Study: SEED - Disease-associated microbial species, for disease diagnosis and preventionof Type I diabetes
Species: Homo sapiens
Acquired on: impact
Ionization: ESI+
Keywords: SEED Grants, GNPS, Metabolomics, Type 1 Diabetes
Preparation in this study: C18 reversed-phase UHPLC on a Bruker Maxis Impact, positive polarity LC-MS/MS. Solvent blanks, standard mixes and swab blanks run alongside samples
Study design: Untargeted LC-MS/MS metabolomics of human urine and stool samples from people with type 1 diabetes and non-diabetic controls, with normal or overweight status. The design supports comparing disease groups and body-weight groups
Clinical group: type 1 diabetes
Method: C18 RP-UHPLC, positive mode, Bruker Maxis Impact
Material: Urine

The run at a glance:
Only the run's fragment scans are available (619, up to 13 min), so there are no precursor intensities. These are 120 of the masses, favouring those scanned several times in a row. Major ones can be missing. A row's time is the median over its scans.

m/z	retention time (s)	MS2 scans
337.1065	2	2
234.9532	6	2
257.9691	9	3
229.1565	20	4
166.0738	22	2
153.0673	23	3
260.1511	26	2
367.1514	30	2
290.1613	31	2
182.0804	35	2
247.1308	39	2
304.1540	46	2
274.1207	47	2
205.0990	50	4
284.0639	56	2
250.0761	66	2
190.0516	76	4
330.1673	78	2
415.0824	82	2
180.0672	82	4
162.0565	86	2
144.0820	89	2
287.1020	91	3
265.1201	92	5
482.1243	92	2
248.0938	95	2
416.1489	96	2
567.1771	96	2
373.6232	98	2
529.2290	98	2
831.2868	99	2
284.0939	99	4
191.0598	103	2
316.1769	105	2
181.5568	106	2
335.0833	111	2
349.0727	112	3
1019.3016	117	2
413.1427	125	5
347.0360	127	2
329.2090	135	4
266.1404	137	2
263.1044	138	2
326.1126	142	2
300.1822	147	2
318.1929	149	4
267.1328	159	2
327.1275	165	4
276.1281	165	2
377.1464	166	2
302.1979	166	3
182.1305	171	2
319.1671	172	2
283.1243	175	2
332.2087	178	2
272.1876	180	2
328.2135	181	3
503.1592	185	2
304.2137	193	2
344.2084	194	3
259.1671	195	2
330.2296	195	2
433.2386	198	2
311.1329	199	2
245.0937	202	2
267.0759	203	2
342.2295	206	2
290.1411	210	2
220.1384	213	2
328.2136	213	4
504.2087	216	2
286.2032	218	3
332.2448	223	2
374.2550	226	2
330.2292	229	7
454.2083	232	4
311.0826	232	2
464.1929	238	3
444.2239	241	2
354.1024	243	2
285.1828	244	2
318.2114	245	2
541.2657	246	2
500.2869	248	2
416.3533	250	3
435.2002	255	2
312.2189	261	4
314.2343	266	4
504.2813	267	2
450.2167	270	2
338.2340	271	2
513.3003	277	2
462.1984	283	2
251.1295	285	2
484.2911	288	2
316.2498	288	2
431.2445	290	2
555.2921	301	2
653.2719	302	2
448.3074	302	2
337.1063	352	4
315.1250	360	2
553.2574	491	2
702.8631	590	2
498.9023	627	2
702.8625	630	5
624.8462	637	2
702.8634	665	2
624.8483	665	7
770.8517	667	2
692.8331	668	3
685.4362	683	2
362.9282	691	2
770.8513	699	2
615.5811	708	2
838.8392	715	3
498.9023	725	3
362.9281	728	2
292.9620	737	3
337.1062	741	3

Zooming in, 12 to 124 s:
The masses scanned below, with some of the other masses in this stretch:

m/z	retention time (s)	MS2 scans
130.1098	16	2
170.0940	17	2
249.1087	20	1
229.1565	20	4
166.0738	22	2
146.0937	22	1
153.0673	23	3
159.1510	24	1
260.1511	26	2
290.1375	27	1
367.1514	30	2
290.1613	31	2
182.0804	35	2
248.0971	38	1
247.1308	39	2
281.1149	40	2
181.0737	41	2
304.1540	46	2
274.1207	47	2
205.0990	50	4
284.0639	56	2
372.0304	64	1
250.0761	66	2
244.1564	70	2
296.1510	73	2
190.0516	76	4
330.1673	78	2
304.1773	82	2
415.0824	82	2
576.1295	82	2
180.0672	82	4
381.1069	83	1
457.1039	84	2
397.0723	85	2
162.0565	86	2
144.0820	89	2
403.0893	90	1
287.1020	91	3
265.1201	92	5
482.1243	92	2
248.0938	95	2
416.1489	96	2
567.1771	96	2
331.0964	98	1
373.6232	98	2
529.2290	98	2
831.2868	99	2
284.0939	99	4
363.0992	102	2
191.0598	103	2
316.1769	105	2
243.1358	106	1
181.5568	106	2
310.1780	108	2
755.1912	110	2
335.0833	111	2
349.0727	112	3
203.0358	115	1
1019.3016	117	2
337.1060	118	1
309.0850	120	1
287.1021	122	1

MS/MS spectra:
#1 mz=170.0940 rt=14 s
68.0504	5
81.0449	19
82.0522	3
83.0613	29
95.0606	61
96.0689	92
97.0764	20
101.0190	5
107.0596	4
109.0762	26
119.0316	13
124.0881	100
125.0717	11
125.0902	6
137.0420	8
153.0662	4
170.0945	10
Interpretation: [M+H]+, C7H11N3O2, Cn1cnc(CC(N)C(=O)O)c1, 1-Methyl-L-histidine [level 2] Isomers are not excluded. Belongs to Carboxylic acids and derivatives.
Fragment ions:
- m/z 170.0945 precursor
- m/z 125.0717 C6H9N2O+ loss of CH3NO
- m/z 124.0881 C6H10N3+ loss of CH2O2
- m/z 109.0762 C6H9N2+ loss of CH3NO2
- m/z 97.0764 C5H9N2+ (*Cc1cn(C)cn1)
- m/z 95.0606 C5H7N2+ (*Cc1cn(C)cn1)
- m/z 83.0613 C4H7N2+ (*c1cn(C)cn1)
- m/z 68.0504 C4H6N+

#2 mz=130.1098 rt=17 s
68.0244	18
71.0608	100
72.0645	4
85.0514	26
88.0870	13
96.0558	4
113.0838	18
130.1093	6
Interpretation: Ion C4H12N5+, likely [M+H]+ of C4H11N5; structure open. Likely class: Organonitrogen compounds.
Fragment ions:
- m/z 130.1093 precursor
- m/z 113.0838 C4H9N4+ loss of NH3
- m/z 88.0870 C3H10N3+ loss of CH2N2
- m/z 71.0608 C3H7N2+ loss of CH5N3

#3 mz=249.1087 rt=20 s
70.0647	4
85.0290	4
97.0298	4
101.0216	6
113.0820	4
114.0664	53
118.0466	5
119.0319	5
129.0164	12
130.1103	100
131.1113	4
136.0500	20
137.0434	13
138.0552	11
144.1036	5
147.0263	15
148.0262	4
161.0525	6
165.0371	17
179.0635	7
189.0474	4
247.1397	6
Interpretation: The ion is C8H14N6NaO2+. This ion alone may not settle the call.
Fragment ions:
- m/z 136.0500 C4H7N3NaO+
- m/z 114.0664 C4H8N3O+
- m/z 113.0820 C4H9N4+
- m/z 85.0290 C4H5O2+

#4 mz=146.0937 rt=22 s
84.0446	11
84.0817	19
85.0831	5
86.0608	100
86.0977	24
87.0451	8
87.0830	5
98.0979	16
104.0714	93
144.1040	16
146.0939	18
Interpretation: Ion C5H12N3O2+, likely [M+H]+ of C5H11N3O2; structure open. Likely class: Carboxylic acids and derivatives.
Structure candidates for C5H11N3O2 [M+H]+, most likely first:
- 4-guanidinobutanoic acid, NC(N)=NCCCC(=O)O 35%
- 4-(hydrazinylmethylideneamino)butanoic acid, NN=CNCCCC(=O)O 7%
- other 58%
Fragment ions:
- m/z 146.0939 precursor
- m/z 104.0714 C4H10NO2+ loss of CH2N2
- m/z 87.0451 C4H7O2+ loss of CH5N3
- m/z 86.0608 C4H8NO+ loss of CH4N2O
- m/z 84.0446 C4H6NO+ loss of CH6N2O

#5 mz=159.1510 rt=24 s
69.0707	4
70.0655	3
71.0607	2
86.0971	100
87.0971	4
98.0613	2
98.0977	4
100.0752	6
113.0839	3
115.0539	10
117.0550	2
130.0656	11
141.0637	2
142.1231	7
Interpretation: Ion C8H19N2O+, likely [M+H]+ of C8H18N2O; structure open.
Fragment ions:
- m/z 142.1231 C8H16NO+ loss of NH3
- m/z 86.0971 C5H12N+ loss of C3H7NO
- m/z 69.0707 C5H9+ loss of C3H10N2O

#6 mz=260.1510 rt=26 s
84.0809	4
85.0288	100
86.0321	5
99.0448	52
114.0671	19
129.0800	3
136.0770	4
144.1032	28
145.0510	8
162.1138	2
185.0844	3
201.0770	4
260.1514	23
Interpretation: Lipid: CAR 5:1;O (C12H21NO5, [M+H]+). Only the carbons, unsaturation and extra oxygens of the chain are known.
Fragment ions:
- m/z 260.1514 precursor
- m/z 201.0770 C9H13O5+ loss of C3H9N
- m/z 145.0510 C6H9O4+
- m/z 144.1032 C7H14NO2+
- m/z 99.0448 C5H7O2+
- m/z 85.0288 C4H5O2+
- m/z 84.0809 C5H10N+

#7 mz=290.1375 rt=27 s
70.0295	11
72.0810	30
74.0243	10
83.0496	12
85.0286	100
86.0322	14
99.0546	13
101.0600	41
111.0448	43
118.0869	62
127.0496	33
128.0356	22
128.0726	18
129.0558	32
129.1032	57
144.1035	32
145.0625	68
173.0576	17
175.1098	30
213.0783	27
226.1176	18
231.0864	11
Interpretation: Ion C11H20N3O6+, likely [M+H]+ of C11H19N3O6; structure open.
Structure candidates for C11H19N3O6 [M+H]+, most likely first:
- Asp-Gly-Val, CC(C)C(NC(=O)CNC(=O)C(N)CC(=O)O)C(=O)O 8%
- CC(C)C(NC(=O)CNC(=O)CC(N)C(=O)O)C(=O)O (in silico) 3%
- other 89%
Fragment ions:
- m/z 213.0783 C10H13O5+ loss of CH7N3O
- m/z 175.1098 C7H15N2O3+
- m/z 173.0576 C6H9N2O4+
- m/z 145.0625 C5H9N2O3+
- m/z 144.1035 C7H14NO2+
- m/z 129.1032 C6H13N2O+
- m/z 129.0558 C6H9O3+
- m/z 128.0726 C6H10NO2+
- m/z 128.0356 C5H6NO3+
- m/z 118.0869 C5H12NO2+
- m/z 111.0448 C6H7O2+
- m/z 101.0600 C5H9O2+
- m/z 85.0286 C4H5O2+
- m/z 83.0496 C5H7O+
- m/z 74.0243 C2H4NO2+
- m/z 72.0810 C4H10N+
- m/z 70.0295 C3H4NO+

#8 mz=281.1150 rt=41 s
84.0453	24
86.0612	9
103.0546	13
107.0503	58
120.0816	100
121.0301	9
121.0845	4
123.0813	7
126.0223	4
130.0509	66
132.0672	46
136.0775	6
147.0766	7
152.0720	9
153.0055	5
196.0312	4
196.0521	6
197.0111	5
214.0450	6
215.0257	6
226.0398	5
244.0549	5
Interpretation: Ion C13H17N2O5+, likely [M+H]+ of C13H16N2O5; structure open. Likely class: Carboxylic acids and derivatives.
Structure candidates for C13H16N2O5 [M+H]+, most likely first:
- 3-hydroxyphenylacetoylglutamine, NC(=O)CCC(NC(=O)Cc1cccc(O)c1)C(=O)O 7%
- NC(=O)CCC(NC(=O)Cc1ccc(O)cc1)C(=O)O (in silico) 4%
- other 89%
Fragment ions:
- m/z 152.0720 C8H10NO2+
- m/z 147.0766 C5H11N2O3+
- m/z 136.0775 C8H10NO+
- m/z 132.0672 C5H10NO3+
- m/z 130.0509 C5H8NO3+
- m/z 123.0813 C8H11O+
- m/z 121.0301 C7H5O2+
- m/z 120.0816 C8H10N+
- m/z 107.0503 C7H7O+
- m/z 103.0546 C8H7+
- m/z 86.0612 C4H8NO+
- m/z 84.0453 C4H6NO+

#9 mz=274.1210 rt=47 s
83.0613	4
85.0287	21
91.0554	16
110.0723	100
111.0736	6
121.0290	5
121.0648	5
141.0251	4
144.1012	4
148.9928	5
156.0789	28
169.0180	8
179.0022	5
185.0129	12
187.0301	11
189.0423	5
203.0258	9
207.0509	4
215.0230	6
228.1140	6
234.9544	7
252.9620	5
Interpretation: Ion C14H16N3O3+, likely [M+H]+ of C14H15N3O3; structure open. Likely class: Carboxylic acids and derivatives.
Structure candidates for C14H15N3O3 [M+H]+, most likely first:
- O=C(Cc1ccccc1)NC(Cc1cnc[nH]1)C(=O)O 45%
- other 55%
Fragment ions:
- m/z 228.1140 C13H14N3O+ loss of CH2O2
- m/z 156.0789 C6H10N3O2+
- m/z 121.0648 C8H9O+
- m/z 121.0290 C7H5O2+
- m/z 110.0723 C5H8N3+
- m/z 91.0554 C7H7+
- m/z 85.0287 C4H5O2+
- m/z 83.0613 C4H7N2+

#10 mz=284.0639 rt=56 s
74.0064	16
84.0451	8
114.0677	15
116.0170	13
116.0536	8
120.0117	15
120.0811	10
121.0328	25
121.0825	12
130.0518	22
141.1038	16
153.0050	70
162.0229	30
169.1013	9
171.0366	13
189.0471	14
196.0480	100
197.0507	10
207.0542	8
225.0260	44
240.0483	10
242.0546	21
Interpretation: Ion C9H18NO5S2+, likely [M+H]+ of C9H17NO5S2; structure open. Likely class: Carboxylic acids and derivatives.
Structure candidates for C9H17NO5S2 [M+H]+, most likely first:
- CC(=O)NC(CSCCCS(C)(=O)=O)C(=O)O (in silico) 17%
- other 83%
Fragment ions:
- m/z 242.0546 C7H16NO4S2+ loss of C2H2O
- m/z 225.0260 C7H13O4S2+ loss of C2H5NO
- m/z 196.0480 C6H14NO2S2+ loss of C3H4O3
- m/z 171.0366 C7H9NO2S+•
- m/z 162.0229 C5H8NO3S+
- m/z 153.0050 C4H9O2S2+
- m/z 130.0518 C5H8NO3+
- m/z 121.0328 C4H9O2S+
- m/z 120.0811 C8H10N+
- m/z 120.0117 C3H6NO2S+
- m/z 116.0536 C5H10NS+
- m/z 116.0170 C4H6NOS+
- m/z 84.0451 C4H6NO+
- m/z 74.0064 C2H4NS+

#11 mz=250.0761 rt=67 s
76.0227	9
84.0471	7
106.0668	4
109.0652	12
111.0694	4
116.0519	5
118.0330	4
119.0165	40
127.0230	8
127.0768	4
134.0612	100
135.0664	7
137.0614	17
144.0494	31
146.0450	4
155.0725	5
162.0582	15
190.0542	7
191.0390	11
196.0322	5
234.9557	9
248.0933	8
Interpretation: Ion C9H16NO5S+, likely [M+H]+ of C9H15NO5S; structure open. Likely class: Carboxylic acids and derivatives.
Structure candidates for C9H15NO5S [M+H]+, most likely first:
- CC(=O)NC(CSCC(C)C(=O)O)C(=O)O 12%
- 2-(2-acetamido-2-carboxyethyl)sulfanylbutanoic acid, CCC(SCC(NC(C)=O)C(=O)O)C(=O)O 8%
- CC(=O)NC(CSCCCC(=O)O)C(=O)O (in silico) 3%
- other 77%
Fragment ions:
- m/z 191.0390 C7H11O4S+ loss of C2H5NO
- m/z 190.0542 C7H12NO3S+ loss of C2H4O2
- m/z 155.0725 C8H11O3+ loss of CH5NO2S
- m/z 144.0494 C6H10NOS+
- m/z 137.0614 C8H9O2+
- m/z 134.0612 C8H8NO+
- m/z 127.0768 C7H11O2+
- m/z 127.0230 C6H7OS+
- m/z 119.0165 C4H7O2S+
- m/z 118.0330 C4H8NOS+
- m/z 109.0652 C7H9O+
- m/z 76.0227 C2H6NS+

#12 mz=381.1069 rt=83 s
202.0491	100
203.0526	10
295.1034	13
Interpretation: The ion is C18H18N2NaO6+. Likely class: Benzene and substituted derivatives.
Fragment ions:
- m/z 202.0491 C9H9NNaO3+

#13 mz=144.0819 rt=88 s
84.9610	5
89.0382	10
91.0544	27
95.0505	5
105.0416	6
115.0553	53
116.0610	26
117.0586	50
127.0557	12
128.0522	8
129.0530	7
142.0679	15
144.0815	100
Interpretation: The ion is C10H10N+. Likely class: Indoles and derivatives.
Fragment ions:
- m/z 144.0815 precursor
- m/z 127.0557 C10H7+ loss of NH3
- m/z 117.0586 C8H7N+•
- m/z 115.0553 C9H7+ loss of CH3N
- m/z 91.0544 C7H7+ loss of C3H3N
- m/z 89.0382 C7H5+ loss of C3H5N

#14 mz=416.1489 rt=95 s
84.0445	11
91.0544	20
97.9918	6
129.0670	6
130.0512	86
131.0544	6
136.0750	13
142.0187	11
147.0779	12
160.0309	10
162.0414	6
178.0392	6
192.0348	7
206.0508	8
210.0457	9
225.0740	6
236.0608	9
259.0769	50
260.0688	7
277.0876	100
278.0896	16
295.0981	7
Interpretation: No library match. No formula scored well. Small ions: 130.0512 C5H8NO3+, 91.0544 C7H7+, 84.0445 C4H6NO+. Possible markers: 91.0544 (benzyl or tropylium).

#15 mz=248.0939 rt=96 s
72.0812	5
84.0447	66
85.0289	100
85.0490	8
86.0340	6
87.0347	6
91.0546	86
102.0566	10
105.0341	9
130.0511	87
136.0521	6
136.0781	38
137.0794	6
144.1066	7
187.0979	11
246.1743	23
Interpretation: Ion C13H14NO4+, likely [M+H]+ of C13H13NO4; structure open.
Fragment ions:
- m/z 130.0511 C5H8NO3+
- m/z 105.0341 C7H5O+
- m/z 102.0566 C4H8NO2+
- m/z 91.0546 C7H7+
- m/z 85.0289 C4H5O2+
- m/z 84.0447 C4H6NO+

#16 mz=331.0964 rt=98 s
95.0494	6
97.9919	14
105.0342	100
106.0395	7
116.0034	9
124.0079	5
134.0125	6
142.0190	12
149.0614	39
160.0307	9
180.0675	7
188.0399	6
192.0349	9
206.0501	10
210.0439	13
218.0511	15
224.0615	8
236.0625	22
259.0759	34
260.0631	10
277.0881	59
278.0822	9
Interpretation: Probably not a sample metabolite as such: calcium adduct ion, CaC12H21NO7+.

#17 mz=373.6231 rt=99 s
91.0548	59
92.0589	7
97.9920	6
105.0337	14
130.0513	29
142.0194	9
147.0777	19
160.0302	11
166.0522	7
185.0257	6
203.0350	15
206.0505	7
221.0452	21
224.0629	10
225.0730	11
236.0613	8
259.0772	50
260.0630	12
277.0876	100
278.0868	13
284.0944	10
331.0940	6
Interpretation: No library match. No formula scored well. Small ions: 130.0513 C5H8NO3+, 91.0548 C7H7+. Possible markers: 91.0548 (benzyl or tropylium).

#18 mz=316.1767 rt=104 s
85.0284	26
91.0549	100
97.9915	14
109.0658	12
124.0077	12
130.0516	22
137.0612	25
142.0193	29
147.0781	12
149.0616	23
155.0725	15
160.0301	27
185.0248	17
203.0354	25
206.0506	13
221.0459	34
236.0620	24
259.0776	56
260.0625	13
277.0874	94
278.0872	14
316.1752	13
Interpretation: The ion is C15H26NO6+. A better scan would help confirm this. Much of the strong signal is not assigned to this ion.

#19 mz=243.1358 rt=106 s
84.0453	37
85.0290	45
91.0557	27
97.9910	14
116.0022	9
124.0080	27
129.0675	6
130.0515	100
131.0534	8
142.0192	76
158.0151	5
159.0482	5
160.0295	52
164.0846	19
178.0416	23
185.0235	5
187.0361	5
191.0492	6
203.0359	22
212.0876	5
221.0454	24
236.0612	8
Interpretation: Tentative composition C11H19N2O4+. Much of the strong signal is not assigned to this ion.

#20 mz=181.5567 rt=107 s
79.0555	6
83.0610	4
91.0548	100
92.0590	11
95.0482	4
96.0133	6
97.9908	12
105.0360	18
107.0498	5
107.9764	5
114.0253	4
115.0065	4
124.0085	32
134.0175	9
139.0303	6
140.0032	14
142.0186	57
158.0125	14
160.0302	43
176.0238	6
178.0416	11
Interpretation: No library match. No formula scored well.

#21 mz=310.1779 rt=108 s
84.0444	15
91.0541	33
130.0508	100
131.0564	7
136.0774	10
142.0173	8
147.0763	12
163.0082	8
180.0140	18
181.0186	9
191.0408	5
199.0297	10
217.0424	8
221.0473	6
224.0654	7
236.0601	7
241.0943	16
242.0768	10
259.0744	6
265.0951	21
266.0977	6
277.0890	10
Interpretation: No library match. No formula scored well. Small ions: 136.0774 C8H10NO+, 130.0508 C5H8NO3+, 84.0444 C4H6NO+.

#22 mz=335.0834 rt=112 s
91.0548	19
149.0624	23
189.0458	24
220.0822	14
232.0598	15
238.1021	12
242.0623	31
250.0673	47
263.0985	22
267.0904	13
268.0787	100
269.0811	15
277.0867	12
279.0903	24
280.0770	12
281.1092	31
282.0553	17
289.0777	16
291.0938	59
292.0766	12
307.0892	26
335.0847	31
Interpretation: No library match. Candidate ion formulas, none certain: C14H15N4O4S+, score 0.56. Top candidate: [M+H]+ of C14H14N4O4S. Assuming C14H15N4O4S+: assigned product ions: 307.0892 C13H15N4O3S+, 292.0766 C13H14N3O3S+, 291.0938 C13H15N4O2S+, 289.0777 C13H13N4O2S+, 282.0553 C11H12N3O4S+, 280.0770 C12H14N3O3S+, 268.0787 C11H14N3O3S+, 267.0904 C14H11N4O2+, 263.0985 C12H15N4OS+, 250.0673 C11H12N3O2S+, 220.0822 C12H14NOS+, 91.0548 C7H7+. Neutral losses: CO to 307.0892, HNCO to 292.0766, CO2 to 291.0938, CH2O2 to 289.0777.

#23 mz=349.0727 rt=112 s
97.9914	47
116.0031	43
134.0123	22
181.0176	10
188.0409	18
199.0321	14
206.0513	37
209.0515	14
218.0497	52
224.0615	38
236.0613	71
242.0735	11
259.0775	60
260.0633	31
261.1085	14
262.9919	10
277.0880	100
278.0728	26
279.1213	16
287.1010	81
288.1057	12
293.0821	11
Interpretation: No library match. Candidate ion formulas, none certain: C12H17N2O8S+, score 0.28.

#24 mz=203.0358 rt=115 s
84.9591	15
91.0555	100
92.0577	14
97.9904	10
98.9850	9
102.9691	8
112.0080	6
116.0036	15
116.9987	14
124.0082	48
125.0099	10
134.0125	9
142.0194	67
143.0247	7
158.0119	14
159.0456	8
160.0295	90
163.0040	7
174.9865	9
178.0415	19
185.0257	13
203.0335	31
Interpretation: Tentative composition C11H7O4+. Much of the strong signal is not assigned to this ion.

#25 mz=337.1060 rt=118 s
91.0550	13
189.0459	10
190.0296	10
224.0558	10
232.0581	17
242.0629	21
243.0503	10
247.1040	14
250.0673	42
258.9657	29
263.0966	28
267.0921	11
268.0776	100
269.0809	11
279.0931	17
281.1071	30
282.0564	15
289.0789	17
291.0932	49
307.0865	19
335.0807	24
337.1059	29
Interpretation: Tentative composition C18H18NaO5+. This ion alone may not settle the call. Much of the strong signal is not assigned to this ion.

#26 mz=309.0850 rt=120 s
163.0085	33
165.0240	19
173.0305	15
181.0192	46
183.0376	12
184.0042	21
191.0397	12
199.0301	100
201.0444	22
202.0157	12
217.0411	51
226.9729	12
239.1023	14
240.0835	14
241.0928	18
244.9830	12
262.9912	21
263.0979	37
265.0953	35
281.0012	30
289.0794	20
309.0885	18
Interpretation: Probably not a sample metabolite as such: calcium adduct ion, CaC14H21O3S+.

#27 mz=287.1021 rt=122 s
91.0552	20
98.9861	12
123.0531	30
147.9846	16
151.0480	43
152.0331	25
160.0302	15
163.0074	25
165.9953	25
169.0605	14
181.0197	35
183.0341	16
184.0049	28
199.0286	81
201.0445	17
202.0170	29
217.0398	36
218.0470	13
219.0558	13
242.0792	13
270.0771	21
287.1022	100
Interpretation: [M+Na]+ of C13H16N2O4, probably Phenylacetylglutamine, NC(=O)CCC(NC(=O)Cc1ccccc1)C(=O)O. Likely class: Carboxylic acids and derivatives.
Structure candidates for C13H16N2O4 [M+Na]+, most likely first:
- Phenylacetylglutamine, NC(=O)CCC(NC(=O)Cc1ccccc1)C(=O)O 76%
- other 24%
Fragment ions:
- m/z 287.1022 precursor
- m/z 270.0771 C13H13NNaO4+ loss of NH3
- m/z 242.0792 C12H13NNaO3+ loss of CH3NO
- m/z 218.0470 C11H8NO4+
- m/z 169.0605 C5H10N2NaO3+
- m/z 152.0331 C5H7NNaO3+
- m/z 151.0480 C5H8N2NaO2+
- m/z 123.0531 C4H8N2NaO+
- m/z 91.0552 C7H7+ benzyl/tropylium

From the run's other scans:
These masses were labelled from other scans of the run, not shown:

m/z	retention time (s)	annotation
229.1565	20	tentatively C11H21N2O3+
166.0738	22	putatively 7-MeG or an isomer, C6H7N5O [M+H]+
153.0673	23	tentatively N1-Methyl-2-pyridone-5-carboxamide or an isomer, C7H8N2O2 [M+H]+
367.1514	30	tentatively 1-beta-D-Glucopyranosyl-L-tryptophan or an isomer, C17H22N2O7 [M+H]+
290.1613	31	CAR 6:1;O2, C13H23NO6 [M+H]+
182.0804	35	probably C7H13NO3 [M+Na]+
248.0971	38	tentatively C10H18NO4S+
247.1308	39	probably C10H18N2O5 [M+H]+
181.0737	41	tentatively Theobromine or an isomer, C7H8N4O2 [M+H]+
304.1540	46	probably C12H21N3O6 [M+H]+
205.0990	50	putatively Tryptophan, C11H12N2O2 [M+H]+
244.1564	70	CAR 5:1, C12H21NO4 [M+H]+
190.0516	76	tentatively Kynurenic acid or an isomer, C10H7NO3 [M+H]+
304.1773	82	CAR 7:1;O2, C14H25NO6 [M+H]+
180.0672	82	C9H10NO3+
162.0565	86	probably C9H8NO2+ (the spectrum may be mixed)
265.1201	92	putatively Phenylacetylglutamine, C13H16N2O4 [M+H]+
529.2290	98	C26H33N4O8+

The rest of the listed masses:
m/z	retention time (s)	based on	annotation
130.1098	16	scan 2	probably C4H11N5 [M+H]+
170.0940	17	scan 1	putatively 1-Methyl-L-histidine, C7H11N3O2 [M+H]+
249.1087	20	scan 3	probably C8H14N6NaO2+
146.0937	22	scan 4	probably C5H11N3O2 [M+H]+
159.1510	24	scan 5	probably C8H18N2O [M+H]+
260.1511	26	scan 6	CAR 5:1;O, C12H21NO5 [M+H]+
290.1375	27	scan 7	probably C11H19N3O6 [M+H]+
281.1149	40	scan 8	probably C13H16N2O5 [M+H]+
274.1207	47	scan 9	probably C14H15N3O3 [M+H]+
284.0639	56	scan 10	probably C9H17NO5S2 [M+H]+
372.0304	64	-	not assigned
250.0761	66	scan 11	probably C9H15NO5S [M+H]+
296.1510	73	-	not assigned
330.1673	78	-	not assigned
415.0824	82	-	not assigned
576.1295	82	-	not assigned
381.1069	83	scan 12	C18H18N2NaO6+
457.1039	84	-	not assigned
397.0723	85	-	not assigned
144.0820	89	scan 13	C10H10N+
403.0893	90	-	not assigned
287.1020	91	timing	probably [M+Na]+ of the molecule that gives 265.1201 (putatively Phenylacetylglutamine)
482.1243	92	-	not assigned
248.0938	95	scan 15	probably C13H13NO4 [M+H]+
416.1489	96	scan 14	not assigned
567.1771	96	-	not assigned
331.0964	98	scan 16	probably a calcium adduct ion
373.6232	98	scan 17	not assigned
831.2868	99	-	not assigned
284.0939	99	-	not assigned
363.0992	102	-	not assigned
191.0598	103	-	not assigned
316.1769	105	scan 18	probably C15H26NO6+ (the spectrum may be mixed)
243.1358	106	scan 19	tentatively C11H19N2O4+ (the spectrum may be mixed)
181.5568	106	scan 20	not assigned
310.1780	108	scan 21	not assigned
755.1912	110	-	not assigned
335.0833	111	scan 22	not assigned
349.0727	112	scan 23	not assigned
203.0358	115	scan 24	tentatively C11H7O4+ (the spectrum may be mixed)
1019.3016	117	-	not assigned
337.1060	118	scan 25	tentatively C18H18NaO5+ (the spectrum may be mixed)
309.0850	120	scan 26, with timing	probably [M+2Na-H]+ of the molecule that gives 287.1021 (likely Phenylacetylglutamine)
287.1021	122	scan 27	likely Phenylacetylglutamine, C13H16N2O4 [M+Na]+

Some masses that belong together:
- At 92 s, 2 masses probably come from one molecule, putatively Phenylacetylglutamine (C13H16N2O4): 265.1201 [M+H]+ and 287.1020 [M+Na]+.
- At 122 s, 2 masses probably come from one molecule, likely Phenylacetylglutamine (C13H16N2O4): 287.1021 [M+Na]+ and 309.0850 [M+2Na-H]+.